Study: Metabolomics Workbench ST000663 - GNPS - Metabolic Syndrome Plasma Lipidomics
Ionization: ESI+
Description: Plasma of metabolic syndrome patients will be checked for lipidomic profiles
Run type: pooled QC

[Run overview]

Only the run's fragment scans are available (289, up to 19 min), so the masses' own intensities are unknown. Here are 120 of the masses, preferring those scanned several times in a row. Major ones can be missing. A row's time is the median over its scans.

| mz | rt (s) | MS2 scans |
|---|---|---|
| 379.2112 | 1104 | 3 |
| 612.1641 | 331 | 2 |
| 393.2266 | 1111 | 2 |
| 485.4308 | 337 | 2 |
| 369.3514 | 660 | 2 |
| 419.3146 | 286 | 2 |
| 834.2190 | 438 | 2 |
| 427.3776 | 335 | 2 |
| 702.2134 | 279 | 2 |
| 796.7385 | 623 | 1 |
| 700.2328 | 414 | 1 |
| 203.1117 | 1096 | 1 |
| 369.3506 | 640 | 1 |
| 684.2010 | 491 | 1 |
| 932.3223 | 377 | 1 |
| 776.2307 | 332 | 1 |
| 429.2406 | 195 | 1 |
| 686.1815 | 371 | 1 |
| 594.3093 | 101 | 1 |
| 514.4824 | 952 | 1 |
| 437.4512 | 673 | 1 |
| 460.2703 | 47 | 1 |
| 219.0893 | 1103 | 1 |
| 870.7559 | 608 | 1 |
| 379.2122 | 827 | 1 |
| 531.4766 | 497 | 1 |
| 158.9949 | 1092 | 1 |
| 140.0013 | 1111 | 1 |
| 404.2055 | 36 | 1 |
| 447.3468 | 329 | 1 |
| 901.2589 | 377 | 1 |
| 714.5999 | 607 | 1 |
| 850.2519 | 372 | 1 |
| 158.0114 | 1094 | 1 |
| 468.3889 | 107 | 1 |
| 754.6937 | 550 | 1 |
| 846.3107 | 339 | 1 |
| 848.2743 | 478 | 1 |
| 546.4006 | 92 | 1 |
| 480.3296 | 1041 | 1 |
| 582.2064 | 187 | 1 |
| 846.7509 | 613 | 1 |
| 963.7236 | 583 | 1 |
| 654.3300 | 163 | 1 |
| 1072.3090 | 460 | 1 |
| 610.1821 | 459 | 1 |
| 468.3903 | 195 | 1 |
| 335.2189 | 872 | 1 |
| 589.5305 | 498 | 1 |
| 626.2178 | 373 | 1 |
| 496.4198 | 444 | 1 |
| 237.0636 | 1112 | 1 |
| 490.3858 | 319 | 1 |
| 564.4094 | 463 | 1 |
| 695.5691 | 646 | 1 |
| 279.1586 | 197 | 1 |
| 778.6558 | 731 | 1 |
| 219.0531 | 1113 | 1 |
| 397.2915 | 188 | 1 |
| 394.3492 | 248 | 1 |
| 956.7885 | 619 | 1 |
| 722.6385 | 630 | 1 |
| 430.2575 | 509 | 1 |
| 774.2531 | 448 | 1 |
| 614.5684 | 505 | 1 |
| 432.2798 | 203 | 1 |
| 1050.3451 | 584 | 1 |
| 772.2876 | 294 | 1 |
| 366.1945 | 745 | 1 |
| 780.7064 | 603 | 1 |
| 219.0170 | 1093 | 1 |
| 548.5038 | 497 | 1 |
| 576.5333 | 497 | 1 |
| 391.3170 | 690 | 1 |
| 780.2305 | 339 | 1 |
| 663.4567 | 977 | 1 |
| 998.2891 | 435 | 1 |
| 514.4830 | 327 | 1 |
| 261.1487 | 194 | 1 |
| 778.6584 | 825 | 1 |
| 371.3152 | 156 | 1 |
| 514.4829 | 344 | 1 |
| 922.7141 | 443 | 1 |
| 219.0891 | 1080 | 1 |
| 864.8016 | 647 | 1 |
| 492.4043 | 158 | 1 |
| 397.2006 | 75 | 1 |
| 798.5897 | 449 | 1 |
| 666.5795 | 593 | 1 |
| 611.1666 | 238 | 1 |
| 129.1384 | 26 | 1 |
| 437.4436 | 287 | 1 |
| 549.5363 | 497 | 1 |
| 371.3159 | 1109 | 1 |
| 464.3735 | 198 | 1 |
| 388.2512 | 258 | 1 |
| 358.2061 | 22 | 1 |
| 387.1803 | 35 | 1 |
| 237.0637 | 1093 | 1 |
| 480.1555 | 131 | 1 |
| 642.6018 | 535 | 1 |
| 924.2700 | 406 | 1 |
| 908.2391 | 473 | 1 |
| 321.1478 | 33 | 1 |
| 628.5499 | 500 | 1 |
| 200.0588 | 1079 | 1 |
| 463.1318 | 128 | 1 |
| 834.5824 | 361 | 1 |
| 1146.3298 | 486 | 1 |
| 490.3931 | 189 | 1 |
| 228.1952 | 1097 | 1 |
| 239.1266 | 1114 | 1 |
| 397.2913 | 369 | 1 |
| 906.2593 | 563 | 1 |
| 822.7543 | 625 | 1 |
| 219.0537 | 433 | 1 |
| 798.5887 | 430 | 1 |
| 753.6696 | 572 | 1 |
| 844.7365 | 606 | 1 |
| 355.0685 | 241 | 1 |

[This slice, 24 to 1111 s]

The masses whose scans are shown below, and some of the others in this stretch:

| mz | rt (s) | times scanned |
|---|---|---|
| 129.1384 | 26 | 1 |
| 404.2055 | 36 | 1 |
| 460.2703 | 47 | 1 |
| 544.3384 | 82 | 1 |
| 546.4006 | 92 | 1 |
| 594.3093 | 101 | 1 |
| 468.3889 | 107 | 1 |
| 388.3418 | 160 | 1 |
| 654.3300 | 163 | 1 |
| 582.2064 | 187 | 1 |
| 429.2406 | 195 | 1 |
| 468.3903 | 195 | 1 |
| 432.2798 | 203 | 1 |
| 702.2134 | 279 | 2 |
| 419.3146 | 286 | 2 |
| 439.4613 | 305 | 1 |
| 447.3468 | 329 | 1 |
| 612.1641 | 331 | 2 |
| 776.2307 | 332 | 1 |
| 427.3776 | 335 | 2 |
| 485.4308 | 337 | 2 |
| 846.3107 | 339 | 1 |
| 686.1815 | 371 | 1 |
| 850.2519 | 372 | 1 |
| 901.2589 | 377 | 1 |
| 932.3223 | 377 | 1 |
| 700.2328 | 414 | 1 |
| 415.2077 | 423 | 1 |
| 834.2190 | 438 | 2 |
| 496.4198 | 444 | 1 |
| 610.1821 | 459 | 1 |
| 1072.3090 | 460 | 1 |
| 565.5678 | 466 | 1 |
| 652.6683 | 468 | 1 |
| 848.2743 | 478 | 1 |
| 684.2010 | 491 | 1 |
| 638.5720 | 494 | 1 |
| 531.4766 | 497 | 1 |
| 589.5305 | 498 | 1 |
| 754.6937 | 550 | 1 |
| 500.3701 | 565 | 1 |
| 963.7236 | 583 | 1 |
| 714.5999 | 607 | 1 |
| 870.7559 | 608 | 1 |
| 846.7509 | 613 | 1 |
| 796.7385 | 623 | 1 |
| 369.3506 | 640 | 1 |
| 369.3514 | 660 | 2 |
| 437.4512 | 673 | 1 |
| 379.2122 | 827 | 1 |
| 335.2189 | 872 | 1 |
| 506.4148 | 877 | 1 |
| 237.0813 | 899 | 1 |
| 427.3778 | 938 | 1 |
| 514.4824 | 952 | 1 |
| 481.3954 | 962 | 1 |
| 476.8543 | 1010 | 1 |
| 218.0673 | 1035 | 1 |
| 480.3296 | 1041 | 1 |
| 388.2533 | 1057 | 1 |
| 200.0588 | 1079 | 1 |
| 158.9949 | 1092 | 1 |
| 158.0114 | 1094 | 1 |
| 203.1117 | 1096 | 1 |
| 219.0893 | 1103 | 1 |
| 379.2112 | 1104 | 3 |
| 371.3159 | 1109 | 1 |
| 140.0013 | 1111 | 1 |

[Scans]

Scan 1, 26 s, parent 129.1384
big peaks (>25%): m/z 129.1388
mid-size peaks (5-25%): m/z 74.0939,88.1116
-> Composition C7H17N2+; not identified further. A better scan would help confirm this.

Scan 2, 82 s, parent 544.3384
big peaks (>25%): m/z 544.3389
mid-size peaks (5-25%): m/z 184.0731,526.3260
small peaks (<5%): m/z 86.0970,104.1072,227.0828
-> Lipid: LPC 20:4 (C28H50NO7P, [M+H]+).
Assigned peaks: 544.3389 = precursor | 227.0828 = C11H16O3P+ | 184.0731 = C5H15NO4P+ | 104.1072 = C5H14NO+ | 86.0970 = C5H12N+

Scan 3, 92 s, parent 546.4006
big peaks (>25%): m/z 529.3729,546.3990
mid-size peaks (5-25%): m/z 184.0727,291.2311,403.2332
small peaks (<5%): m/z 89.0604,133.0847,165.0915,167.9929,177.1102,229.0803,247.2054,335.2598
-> Ion C29H56NO8+, likely [M+NH4]+ of C29H52O8; structure open.
Chance of each structure for C29H52O8 [M+NH4]+: CCCCCCC(C)(C)c1ccc(OCCOCCOCCOCCOCCOCCOCCO)cc1, p=0.31 | CCCCCCCCCc1ccc(OCCOCCOCCOCCOCCOCCOCCO)cc1, p=0.15 | CCC(C)CCC(CC)c1ccc(OCCOCCOCCOCCOCCOCCOCCO)cc1, p=0.05 | CC(C)CCCCCCc1ccc(OCCOCCOCCOCCOCCOCCOCCO)cc1, p=0.04 | something else, p=0.45
Assigned peaks: 546.3990 = precursor | 529.3729 = C29H53O8+ | 403.2332 = C20H35O8+ | 291.2311 = C19H31O2+ | 247.2054 = C17H27O+ | 165.0915 = C10H13O2+

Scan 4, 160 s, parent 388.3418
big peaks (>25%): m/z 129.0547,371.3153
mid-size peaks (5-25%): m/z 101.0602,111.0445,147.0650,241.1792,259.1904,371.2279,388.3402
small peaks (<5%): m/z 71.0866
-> Composition C22H46NO4+; not identified further. Likely class: Fatty Acyls.
Assigned peaks: 388.3402 = precursor | 371.3153 = C22H43O4+ | 259.1904 = C14H27O4+ | 147.0650 = C6H11O4+ | 129.0547 = C6H9O3+ | 111.0445 = C6H7O2+ | 101.0602 = C5H9O2+

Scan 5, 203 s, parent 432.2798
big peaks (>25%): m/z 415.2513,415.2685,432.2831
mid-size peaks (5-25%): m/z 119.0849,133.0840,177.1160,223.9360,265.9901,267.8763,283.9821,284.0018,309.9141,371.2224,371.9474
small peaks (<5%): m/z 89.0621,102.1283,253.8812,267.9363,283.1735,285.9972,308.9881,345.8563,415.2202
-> Ion formula probably C18H42NO10+. This spectrum alone may not be enough to confirm it.

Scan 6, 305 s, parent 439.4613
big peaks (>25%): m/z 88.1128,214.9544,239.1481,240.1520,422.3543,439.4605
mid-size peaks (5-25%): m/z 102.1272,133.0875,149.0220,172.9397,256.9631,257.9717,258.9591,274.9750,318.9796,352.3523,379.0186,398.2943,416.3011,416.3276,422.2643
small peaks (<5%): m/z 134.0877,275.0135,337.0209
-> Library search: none. No formula scored well. Low-mass fragments fit 102.1272 C6H16N+, 88.1128 C5H14N+.

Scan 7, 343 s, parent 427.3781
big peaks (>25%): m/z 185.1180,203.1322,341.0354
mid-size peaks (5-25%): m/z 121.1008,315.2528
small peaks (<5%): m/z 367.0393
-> Ion C26H51O4+, likely [M+H]+ of C26H50O4; structure open. Likely class: Fatty Acyls.
Chance of each structure for C26H50O4 [M+H]+: bis (2ethylhexyl) sebacate, CCCCC(CC)COC(=O)CCCCCCCCC(=O)OCC(CC)CCCC, p=0.14 | Dioctyl sebacate, CCCCCCCCOC(=O)CCCCCCCCC(=O)OCCCCCCCC, p=0.08 | something else, p=0.78
Assigned peaks: 315.2528 = C18H35O4+ | 185.1180 = C10H17O3+ | 121.1008 = C9H13+

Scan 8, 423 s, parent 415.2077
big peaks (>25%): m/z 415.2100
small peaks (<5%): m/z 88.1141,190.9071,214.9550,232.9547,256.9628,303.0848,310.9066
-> Ion formula probably C22H32NaO6+.

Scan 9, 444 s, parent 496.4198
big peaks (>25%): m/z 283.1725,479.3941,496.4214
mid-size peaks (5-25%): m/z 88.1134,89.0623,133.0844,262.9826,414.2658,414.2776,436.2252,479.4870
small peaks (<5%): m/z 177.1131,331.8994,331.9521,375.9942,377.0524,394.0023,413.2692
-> Ion formula probably C26H58NO7+.

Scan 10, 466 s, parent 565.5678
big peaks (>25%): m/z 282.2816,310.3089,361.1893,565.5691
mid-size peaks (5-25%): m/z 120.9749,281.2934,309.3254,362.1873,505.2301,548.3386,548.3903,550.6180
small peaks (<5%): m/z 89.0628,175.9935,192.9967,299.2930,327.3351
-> Composition C36H73N2O2+; not identified further. A better scan would help confirm this.

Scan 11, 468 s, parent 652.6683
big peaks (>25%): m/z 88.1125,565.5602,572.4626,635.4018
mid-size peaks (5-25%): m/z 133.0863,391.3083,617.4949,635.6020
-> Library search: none. No formula scored well. Low-mass fragments fit 133.0863 C6H13O3+, 88.1125 C5H14N+.

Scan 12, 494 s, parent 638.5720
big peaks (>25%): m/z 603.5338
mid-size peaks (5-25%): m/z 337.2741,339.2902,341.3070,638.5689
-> Ion C39H76NO5+, likely [M+NH4]+ of C39H72O5; structure open.
Assigned peaks: 638.5689 = precursor | 603.5338 = C39H71O4+ | 339.2902 = C21H39O3+ | 337.2741 = C21H37O3+

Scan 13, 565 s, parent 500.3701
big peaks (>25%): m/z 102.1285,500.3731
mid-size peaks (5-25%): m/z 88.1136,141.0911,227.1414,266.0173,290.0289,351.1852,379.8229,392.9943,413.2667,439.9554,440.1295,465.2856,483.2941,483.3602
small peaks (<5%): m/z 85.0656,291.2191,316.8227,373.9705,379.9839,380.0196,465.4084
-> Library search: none. No formula scored well. Low-mass fragments fit 141.0911 C8H13O2+, 102.1285 C6H16N+, 85.0656 C5H9O+.

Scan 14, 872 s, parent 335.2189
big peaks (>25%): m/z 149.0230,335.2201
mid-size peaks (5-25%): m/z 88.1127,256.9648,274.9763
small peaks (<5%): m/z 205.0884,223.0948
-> Ion formula probably C18H32NaO4+. This spectrum alone may not be enough to confirm it.

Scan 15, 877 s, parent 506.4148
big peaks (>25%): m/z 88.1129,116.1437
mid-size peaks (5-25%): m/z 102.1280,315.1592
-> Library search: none. No formula scored well. Low-mass fragments fit 116.1437 C7H18N+, 102.1280 C6H16N+, 88.1129 C5H14N+.

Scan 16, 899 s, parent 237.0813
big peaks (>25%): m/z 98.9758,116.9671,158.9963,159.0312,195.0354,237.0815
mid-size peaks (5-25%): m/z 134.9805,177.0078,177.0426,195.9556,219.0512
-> Likely inorganic or metal-containing ion.

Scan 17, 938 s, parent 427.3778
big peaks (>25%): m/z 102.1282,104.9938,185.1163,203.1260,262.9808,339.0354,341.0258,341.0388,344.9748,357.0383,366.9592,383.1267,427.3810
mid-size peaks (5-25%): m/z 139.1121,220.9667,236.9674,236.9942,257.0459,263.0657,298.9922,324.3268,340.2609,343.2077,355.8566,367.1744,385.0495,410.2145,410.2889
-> Ion formula probably C26H51O4+.

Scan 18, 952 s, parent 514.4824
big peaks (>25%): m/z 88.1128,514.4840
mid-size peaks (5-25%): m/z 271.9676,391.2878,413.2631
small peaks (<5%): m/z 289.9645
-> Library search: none. Ranked ion formulas (unconfirmed): C31H64NO4+, score 0.84. Low-mass fragments fit 88.1128 C5H14N+.

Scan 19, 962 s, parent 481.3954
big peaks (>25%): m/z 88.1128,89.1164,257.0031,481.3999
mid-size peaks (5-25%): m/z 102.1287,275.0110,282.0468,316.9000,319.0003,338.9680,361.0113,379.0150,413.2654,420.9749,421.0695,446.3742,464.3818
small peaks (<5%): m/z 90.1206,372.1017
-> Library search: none. No formula scored well. Low-mass fragments fit 102.1287 C6H16N+, 88.1128 C5H14N+.

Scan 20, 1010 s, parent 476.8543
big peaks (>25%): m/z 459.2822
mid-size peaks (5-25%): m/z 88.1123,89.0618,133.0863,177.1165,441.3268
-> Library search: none. No formula scored well. Low-mass fragments fit 133.0863 C6H13O3+, 88.1123 C5H14N+. Often a marker: 133.0863 (polyethylene glycol unit); isomers are possible.

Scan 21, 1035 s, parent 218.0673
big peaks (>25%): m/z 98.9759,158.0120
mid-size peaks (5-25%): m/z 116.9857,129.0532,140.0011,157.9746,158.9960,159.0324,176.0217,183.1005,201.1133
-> Reads as calcium adduct ion (CaC5H17NO4Na+).

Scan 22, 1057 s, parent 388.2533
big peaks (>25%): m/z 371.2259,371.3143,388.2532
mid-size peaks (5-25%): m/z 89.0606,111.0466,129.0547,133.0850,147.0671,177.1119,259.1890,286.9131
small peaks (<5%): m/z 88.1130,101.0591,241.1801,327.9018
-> [M+NH4]+ of C16H34O9; probably Octaethylene glycol, OCCOCCOCCOCCOCCOCCOCCOCCO or a near isomer.
Chance of each structure for C16H34O9 [M+NH4]+: Octaethylene glycol, OCCOCCOCCOCCOCCOCCOCCOCCO, p=0.37 | something else, p=0.63
Assigned peaks: 388.2532 = precursor | 371.2259 = C16H35O9+ | 259.1890 = C14H27O4+ | 241.1801 = C14H25O3+ | 177.1119 = C8H17O4+ | 133.0850 = C6H13O3+ | 129.0547 = C6H9O3+ | 101.0591 = C5H9O2+ | 89.0606 = C4H9O2+

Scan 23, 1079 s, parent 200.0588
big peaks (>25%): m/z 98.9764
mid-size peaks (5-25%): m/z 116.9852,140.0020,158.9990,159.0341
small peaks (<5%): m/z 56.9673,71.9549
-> Reads as calcium adduct ion (CaC7H14NO3+).

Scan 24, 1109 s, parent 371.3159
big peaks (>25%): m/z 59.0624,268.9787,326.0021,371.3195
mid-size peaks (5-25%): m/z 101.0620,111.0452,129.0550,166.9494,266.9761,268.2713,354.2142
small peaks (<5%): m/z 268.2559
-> Ion formula probably C22H43O4+. This spectrum alone may not be enough to confirm it.

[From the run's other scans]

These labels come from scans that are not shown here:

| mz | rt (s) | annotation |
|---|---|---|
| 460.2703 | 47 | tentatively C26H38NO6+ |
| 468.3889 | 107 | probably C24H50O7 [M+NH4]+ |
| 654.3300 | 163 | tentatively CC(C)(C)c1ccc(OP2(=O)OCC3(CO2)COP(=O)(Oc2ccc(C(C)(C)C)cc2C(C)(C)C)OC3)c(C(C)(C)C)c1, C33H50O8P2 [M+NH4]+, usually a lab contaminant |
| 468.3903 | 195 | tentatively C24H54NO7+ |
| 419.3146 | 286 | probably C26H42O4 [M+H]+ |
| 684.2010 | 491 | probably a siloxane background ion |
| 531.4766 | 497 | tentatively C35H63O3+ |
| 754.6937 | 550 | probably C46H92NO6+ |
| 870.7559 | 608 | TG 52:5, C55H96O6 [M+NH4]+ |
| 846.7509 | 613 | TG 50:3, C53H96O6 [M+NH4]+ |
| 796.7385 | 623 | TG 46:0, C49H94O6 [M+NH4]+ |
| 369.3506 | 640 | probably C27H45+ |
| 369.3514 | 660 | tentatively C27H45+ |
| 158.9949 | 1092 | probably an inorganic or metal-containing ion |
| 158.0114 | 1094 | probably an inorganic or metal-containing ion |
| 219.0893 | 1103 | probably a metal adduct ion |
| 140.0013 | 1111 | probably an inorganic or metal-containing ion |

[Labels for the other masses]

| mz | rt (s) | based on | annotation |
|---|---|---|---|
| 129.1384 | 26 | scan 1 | probably C7H17N2+ |
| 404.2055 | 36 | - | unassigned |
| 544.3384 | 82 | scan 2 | LPC 20:4, C28H50NO7P [M+H]+ |
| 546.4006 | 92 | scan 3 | probably C29H52O8 [M+NH4]+ |
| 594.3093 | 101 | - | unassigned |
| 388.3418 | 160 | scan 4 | C22H46NO4+ |
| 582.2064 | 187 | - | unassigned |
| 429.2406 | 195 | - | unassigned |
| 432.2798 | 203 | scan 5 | tentatively C18H42NO10+ |
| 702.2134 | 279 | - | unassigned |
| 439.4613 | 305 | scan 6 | unassigned |
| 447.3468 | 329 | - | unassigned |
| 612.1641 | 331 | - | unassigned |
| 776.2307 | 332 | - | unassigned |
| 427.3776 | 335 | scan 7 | probably C26H50O4 [M+H]+ |
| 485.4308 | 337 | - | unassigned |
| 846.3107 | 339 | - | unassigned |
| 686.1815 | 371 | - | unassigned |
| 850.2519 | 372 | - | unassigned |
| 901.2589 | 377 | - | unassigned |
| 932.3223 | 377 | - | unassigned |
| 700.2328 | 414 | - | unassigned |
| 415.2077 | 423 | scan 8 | tentatively C22H32NaO6+ |
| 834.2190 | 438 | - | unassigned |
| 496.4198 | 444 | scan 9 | tentatively C26H58NO7+ |
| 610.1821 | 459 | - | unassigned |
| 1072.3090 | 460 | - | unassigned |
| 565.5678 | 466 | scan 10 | probably C36H73N2O2+ |
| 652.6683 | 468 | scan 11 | unassigned |
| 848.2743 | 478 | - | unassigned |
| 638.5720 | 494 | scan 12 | probably C39H72O5 [M+NH4]+ |
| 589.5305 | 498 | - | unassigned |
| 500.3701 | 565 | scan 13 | unassigned |
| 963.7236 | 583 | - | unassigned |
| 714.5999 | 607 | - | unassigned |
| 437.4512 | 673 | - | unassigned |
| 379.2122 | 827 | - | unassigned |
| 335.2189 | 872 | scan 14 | tentatively C18H32NaO4+ |
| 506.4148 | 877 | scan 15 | unassigned |
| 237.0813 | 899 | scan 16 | probably an inorganic or metal-containing ion |
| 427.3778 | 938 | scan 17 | tentatively C26H51O4+ |
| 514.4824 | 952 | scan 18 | unassigned |
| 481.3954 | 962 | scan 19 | unassigned |
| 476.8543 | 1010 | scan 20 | unassigned |
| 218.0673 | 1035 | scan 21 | probably a calcium adduct ion |
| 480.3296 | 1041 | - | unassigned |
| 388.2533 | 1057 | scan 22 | likely Octaethylene glycol or an isomer, C16H34O9 [M+NH4]+, usually a lab contaminant |
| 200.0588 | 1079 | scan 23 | probably a calcium adduct ion |
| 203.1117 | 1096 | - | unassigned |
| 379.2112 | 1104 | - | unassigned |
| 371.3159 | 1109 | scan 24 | tentatively C22H43O4+ |